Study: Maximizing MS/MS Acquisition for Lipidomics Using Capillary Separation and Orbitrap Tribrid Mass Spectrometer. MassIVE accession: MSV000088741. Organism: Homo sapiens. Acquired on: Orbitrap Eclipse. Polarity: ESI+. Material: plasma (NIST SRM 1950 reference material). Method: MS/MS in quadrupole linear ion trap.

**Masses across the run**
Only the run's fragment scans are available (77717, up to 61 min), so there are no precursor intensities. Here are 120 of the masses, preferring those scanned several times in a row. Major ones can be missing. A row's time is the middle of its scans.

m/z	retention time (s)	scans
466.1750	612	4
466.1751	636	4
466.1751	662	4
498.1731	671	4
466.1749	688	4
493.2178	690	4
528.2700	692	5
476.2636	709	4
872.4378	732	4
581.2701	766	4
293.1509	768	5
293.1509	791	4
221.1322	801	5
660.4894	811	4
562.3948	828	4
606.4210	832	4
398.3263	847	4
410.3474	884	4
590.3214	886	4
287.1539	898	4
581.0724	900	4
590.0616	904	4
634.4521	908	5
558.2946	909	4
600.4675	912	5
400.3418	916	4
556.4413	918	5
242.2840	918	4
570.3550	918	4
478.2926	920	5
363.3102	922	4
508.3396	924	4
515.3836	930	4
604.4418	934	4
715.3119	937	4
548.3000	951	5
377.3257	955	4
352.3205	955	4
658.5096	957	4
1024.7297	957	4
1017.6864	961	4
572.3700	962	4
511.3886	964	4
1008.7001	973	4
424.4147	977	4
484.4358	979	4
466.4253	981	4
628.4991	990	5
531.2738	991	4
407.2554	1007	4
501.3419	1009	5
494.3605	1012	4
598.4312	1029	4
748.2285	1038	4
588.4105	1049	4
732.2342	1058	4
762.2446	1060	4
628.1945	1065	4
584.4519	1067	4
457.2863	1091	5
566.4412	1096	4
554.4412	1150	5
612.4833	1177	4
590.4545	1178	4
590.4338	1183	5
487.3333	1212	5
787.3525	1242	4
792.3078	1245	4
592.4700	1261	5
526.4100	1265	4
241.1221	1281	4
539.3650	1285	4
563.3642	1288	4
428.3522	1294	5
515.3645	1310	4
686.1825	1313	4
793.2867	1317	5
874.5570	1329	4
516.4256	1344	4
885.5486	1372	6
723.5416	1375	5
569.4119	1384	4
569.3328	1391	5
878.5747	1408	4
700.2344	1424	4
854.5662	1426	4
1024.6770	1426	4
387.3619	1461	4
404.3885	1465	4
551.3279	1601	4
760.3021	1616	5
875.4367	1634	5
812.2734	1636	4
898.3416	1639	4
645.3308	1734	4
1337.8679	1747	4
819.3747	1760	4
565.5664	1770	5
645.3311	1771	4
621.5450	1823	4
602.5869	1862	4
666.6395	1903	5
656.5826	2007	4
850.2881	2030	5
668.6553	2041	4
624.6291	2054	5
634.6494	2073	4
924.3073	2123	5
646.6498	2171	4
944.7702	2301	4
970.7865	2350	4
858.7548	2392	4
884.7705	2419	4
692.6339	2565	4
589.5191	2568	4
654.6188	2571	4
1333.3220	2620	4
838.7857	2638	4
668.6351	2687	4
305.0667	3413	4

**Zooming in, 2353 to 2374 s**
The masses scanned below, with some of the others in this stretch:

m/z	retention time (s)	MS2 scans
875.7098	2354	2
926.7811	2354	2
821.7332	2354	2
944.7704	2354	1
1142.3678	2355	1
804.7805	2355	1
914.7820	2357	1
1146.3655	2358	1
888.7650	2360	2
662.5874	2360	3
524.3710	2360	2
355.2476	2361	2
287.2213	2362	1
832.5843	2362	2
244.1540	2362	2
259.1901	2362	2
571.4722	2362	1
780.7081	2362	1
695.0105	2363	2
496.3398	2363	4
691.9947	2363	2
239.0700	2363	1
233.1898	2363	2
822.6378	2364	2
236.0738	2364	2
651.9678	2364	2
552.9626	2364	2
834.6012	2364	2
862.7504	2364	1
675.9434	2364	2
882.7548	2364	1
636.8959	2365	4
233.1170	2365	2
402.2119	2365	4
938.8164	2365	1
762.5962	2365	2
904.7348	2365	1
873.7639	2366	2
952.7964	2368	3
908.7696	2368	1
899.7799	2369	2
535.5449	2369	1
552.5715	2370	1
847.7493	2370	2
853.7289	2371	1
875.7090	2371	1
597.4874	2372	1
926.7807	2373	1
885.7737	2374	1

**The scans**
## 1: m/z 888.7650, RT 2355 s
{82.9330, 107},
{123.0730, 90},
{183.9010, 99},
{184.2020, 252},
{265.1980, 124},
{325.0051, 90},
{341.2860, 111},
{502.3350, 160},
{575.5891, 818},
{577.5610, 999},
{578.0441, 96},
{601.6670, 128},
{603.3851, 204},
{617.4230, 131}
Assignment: Tentative composition C55H102NO7+. This ion alone may not settle the call.

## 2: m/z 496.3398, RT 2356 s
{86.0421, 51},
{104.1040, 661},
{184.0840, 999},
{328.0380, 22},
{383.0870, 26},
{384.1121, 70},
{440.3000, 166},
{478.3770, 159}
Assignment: Tentative composition C24H51NO7P+. This scan alone may not settle the call. Some main peaks are unassigned, so the spectrum may be mixed.

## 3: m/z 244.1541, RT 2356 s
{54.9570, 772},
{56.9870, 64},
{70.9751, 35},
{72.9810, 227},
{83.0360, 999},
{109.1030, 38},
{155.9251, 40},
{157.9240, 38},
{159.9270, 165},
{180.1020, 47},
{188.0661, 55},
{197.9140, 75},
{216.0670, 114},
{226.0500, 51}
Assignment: Tentative composition C12H22NO4+. Some main peaks are unassigned, so the spectrum may be mixed.

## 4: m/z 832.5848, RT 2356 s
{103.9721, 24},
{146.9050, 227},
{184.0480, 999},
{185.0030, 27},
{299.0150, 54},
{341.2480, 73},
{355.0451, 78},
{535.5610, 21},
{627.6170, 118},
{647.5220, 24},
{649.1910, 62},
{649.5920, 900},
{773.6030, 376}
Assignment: Tentative composition C48H83NO8P+. Estimated probability 0.57.
Peak assignments:
649.5920 C45H77O2+

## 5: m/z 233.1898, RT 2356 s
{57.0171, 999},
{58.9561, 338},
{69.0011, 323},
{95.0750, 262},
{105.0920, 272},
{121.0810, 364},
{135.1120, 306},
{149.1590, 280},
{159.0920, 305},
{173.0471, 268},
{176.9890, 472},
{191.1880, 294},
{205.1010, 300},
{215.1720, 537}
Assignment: Tentative composition C16H25O+. Some main peaks are unassigned, so the spectrum may be mixed.

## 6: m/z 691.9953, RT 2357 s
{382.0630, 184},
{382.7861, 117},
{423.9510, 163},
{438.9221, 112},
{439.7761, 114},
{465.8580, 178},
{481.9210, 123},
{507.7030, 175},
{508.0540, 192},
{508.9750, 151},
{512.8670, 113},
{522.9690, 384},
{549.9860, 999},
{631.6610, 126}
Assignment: Reads as inorganic or metal-containing ion. Estimated probability 0.65.

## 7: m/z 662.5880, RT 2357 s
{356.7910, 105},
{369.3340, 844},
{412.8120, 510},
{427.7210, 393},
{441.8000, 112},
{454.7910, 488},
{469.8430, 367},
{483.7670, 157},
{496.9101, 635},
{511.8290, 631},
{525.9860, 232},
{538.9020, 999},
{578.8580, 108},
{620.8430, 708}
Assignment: Reads as inorganic or metal-containing ion. Estimated probability 0.65.

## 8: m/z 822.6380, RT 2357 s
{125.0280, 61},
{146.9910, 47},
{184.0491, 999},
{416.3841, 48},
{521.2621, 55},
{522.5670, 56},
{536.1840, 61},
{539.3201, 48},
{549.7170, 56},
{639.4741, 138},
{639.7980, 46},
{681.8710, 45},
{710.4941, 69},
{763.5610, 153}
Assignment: Tentative composition C48H89NO7P+. This scan alone may not settle the call. Estimated probability 0.72.
Peak assignments:
639.4741 C37H68O6P+
763.5610 C45H80O7P+ loss of C3H9N

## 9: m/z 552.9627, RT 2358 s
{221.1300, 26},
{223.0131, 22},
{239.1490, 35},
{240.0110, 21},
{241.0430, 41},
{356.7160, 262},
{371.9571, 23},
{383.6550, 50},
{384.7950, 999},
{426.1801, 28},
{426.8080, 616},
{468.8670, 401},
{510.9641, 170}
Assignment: Reads as inorganic or metal-containing ion. Estimated probability 0.65.

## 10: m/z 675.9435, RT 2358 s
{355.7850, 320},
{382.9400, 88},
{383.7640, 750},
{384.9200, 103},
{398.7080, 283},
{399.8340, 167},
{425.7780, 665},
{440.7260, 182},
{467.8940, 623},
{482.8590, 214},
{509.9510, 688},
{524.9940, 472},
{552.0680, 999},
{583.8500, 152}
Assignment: Reads as inorganic or metal-containing ion. Estimated probability 0.65.

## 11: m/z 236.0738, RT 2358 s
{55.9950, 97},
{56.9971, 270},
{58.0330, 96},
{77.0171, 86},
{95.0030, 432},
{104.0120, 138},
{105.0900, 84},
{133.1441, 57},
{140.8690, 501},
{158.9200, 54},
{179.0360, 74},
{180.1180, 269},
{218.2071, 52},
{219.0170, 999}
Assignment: No formula scored well. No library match.

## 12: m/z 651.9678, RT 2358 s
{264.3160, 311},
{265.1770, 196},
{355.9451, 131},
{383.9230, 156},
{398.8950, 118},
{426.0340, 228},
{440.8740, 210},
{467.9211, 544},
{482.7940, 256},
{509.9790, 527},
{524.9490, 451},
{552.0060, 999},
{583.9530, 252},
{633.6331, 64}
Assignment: Reads as inorganic or metal-containing ion. Estimated probability 0.65.

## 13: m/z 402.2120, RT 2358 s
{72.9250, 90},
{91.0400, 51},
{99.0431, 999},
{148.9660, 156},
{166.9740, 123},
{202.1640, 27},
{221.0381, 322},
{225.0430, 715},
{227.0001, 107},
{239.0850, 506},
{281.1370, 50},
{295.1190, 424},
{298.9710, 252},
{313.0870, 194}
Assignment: Tentative composition C19H32NO8+. Some main peaks are unassigned, so the spectrum may be mixed.

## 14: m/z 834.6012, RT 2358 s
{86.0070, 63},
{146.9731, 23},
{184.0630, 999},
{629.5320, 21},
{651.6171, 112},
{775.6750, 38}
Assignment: Tentative composition C48H85NO8P+.

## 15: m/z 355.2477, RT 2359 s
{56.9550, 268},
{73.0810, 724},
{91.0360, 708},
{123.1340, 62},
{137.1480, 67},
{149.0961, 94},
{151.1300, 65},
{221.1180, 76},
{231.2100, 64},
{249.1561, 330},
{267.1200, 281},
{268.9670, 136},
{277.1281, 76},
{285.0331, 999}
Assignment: No formula scored well. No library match.

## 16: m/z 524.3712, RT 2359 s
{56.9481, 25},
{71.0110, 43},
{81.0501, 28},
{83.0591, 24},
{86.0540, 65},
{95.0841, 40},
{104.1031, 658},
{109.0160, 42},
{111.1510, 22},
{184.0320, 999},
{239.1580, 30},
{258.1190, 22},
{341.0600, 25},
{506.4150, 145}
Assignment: Composition C26H55NO7P+; not identified further.

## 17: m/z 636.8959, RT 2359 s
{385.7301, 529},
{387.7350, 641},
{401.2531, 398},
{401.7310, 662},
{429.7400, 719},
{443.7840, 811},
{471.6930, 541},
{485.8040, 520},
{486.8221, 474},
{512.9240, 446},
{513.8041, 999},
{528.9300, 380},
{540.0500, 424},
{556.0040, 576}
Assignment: Reads as inorganic or metal-containing ion. Estimated probability 0.65.

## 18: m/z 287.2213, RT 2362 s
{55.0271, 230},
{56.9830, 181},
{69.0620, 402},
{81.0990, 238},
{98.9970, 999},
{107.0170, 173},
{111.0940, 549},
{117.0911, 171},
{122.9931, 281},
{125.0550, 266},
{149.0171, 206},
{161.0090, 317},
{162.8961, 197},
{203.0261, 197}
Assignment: No formula scored well. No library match.

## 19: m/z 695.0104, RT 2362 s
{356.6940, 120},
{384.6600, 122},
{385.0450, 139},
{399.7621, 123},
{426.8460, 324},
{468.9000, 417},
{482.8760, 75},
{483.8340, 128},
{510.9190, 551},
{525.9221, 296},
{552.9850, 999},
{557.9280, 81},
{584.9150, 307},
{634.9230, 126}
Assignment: Reads as inorganic or metal-containing ion. Estimated probability 0.65.

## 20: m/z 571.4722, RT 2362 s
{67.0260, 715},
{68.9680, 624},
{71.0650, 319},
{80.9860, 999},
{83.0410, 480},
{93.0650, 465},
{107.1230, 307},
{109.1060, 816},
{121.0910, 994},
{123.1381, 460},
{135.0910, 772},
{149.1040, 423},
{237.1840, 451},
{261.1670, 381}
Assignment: Tentative composition C37H63O4+.

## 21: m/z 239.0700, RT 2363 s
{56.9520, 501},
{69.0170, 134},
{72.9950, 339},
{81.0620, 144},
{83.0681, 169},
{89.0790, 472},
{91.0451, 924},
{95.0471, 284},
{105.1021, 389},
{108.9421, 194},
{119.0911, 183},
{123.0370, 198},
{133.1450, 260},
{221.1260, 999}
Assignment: No formula scored well. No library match.

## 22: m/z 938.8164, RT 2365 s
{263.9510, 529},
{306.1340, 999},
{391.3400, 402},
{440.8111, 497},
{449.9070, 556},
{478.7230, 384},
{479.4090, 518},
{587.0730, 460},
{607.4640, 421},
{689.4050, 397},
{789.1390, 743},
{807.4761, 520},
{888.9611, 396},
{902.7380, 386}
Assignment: Composition C60H108NO6+; not identified further.

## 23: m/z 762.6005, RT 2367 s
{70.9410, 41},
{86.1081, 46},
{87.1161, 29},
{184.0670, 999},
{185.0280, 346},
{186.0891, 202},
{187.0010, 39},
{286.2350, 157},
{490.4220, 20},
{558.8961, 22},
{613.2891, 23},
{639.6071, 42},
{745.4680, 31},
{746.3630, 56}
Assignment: Composition C42H85NO8P+; not identified further. Some main peaks are unassigned, so the spectrum may be mixed.

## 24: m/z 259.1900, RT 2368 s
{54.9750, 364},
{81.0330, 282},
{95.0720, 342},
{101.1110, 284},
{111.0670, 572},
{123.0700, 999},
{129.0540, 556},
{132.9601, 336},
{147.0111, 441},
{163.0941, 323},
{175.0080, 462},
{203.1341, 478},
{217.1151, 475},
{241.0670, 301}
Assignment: No formula scored well. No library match.

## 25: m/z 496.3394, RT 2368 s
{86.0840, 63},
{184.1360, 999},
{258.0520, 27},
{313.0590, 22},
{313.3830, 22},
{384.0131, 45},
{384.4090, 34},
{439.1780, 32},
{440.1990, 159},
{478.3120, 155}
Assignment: Tentative composition C24H51NO7P+. This scan alone may not settle the call. Estimated probability 0.83.

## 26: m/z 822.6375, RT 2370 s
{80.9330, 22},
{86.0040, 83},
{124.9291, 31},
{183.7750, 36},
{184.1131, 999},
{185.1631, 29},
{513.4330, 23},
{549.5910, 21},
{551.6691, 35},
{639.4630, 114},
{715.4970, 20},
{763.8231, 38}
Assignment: Tentative composition C48H89NO7P+. This scan alone may not settle the call.

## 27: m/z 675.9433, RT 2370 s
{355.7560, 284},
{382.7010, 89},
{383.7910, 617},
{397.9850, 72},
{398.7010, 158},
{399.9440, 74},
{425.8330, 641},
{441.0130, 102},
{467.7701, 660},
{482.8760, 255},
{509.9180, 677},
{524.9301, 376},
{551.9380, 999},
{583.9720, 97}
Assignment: Reads as inorganic or metal-containing ion. Estimated probability 0.65.

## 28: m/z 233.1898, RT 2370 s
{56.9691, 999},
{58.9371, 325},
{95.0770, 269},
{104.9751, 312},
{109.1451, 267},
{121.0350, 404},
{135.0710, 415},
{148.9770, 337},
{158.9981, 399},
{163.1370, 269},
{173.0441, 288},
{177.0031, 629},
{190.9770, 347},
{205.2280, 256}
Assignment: No formula scored well. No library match.

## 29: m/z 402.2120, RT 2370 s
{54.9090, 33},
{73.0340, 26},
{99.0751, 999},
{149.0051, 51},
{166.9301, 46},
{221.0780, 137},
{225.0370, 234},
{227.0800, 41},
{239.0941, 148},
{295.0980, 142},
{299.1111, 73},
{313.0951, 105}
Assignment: Reads as siloxane background ion. This scan alone may not settle the call. Estimated probability 0.93.

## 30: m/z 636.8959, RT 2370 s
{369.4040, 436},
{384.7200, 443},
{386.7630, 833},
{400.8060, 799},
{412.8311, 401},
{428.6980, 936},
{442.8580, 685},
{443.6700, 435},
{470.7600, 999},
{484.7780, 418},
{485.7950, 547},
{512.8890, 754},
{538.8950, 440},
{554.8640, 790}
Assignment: Reads as inorganic or metal-containing ion. Estimated probability 0.65.

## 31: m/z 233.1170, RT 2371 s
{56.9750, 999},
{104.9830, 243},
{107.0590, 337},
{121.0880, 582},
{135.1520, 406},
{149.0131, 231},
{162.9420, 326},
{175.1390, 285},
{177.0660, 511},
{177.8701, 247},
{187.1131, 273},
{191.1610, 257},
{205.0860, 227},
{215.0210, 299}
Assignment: Neutral losses: C2H4 to 205.0860. No formula scored well. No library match.

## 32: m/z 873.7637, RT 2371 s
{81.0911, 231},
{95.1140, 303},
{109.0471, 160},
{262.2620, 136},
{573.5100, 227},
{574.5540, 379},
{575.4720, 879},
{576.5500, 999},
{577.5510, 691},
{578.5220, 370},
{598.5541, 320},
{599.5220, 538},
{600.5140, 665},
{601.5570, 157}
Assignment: Tentative composition C54H101N2O6+. This ion alone may not settle the call.

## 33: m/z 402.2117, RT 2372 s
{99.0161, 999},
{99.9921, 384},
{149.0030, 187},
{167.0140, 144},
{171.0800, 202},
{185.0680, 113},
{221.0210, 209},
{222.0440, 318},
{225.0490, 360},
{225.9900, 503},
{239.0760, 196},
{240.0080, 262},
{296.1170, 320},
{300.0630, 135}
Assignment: Reads as siloxane background ion. This scan alone may not settle the call. Estimated probability 0.93.

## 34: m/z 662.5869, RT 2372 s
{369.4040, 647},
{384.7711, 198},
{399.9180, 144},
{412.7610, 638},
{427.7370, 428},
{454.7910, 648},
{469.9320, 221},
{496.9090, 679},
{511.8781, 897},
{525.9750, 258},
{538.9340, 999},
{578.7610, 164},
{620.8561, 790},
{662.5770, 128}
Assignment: Reads as inorganic or metal-containing ion. Estimated probability 0.65.

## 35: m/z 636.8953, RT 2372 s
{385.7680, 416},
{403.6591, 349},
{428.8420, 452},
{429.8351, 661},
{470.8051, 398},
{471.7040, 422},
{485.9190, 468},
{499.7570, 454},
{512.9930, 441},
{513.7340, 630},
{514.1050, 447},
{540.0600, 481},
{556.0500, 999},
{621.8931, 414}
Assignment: Reads as inorganic or metal-containing ion. Estimated probability 0.65.

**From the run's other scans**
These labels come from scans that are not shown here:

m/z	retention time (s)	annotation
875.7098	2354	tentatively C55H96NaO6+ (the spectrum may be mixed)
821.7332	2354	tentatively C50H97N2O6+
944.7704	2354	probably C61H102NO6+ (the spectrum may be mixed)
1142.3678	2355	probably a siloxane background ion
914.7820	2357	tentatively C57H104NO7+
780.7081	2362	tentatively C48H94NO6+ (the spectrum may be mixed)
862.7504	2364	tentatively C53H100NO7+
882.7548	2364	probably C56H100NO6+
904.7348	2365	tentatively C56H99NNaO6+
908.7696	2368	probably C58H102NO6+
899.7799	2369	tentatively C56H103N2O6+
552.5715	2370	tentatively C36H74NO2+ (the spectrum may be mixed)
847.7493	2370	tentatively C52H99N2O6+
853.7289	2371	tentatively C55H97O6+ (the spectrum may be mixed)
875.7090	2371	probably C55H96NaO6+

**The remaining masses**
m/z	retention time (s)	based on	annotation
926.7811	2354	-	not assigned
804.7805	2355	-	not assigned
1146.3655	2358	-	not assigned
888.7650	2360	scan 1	tentatively C55H102NO7+
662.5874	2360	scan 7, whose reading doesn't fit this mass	not assigned
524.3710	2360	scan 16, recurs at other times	probably C26H55NO7P+ (perhaps background, or a peak's tail)
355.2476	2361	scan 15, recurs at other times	not assigned (perhaps background, or a peak's tail)
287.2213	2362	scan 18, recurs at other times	not assigned (perhaps background, or a peak's tail)
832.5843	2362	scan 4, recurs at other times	tentatively C48H83NO8P+ (perhaps background, or a peak's tail)
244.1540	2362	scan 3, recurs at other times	tentatively C12H22NO4+ (the spectrum may be mixed) (perhaps background, or a peak's tail)
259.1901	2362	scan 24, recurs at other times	not assigned (perhaps background, or a peak's tail)
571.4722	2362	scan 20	tentatively C37H63O4+
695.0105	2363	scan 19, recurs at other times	probably an inorganic or metal-containing ion (perhaps background, or a peak's tail)
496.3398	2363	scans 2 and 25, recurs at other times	tentatively C24H51NO7P+ (the spectrum may be mixed) (perhaps background, or a peak's tail)
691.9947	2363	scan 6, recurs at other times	probably an inorganic or metal-containing ion (perhaps background, or a peak's tail)
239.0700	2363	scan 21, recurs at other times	not assigned (perhaps background, or a peak's tail)
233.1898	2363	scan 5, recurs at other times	tentatively C16H25O+ (the spectrum may be mixed) (perhaps background, or a peak's tail)
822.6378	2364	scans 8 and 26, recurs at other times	tentatively C48H89NO7P+ (perhaps background, or a peak's tail)
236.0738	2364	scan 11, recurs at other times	not assigned (perhaps background, or a peak's tail)
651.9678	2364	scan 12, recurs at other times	probably an inorganic or metal-containing ion (perhaps background, or a peak's tail)
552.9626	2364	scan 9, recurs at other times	probably an inorganic or metal-containing ion (perhaps background, or a peak's tail)
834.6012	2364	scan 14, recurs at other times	tentatively C48H85NO8P+ (perhaps background, or a peak's tail)
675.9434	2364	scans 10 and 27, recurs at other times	probably an inorganic or metal-containing ion (perhaps background, or a peak's tail)
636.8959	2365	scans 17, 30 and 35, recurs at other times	probably an inorganic or metal-containing ion (perhaps background, or a peak's tail)
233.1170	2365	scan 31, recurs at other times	not assigned (perhaps background, or a peak's tail)
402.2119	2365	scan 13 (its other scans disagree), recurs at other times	tentatively C19H32NO8+ (the spectrum may be mixed) (perhaps background, or a peak's tail)
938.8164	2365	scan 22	probably C60H108NO6+
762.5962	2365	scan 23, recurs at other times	probably C42H85NO8P+ (the spectrum may be mixed) (perhaps background, or a peak's tail)
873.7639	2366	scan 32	tentatively C54H101N2O6+
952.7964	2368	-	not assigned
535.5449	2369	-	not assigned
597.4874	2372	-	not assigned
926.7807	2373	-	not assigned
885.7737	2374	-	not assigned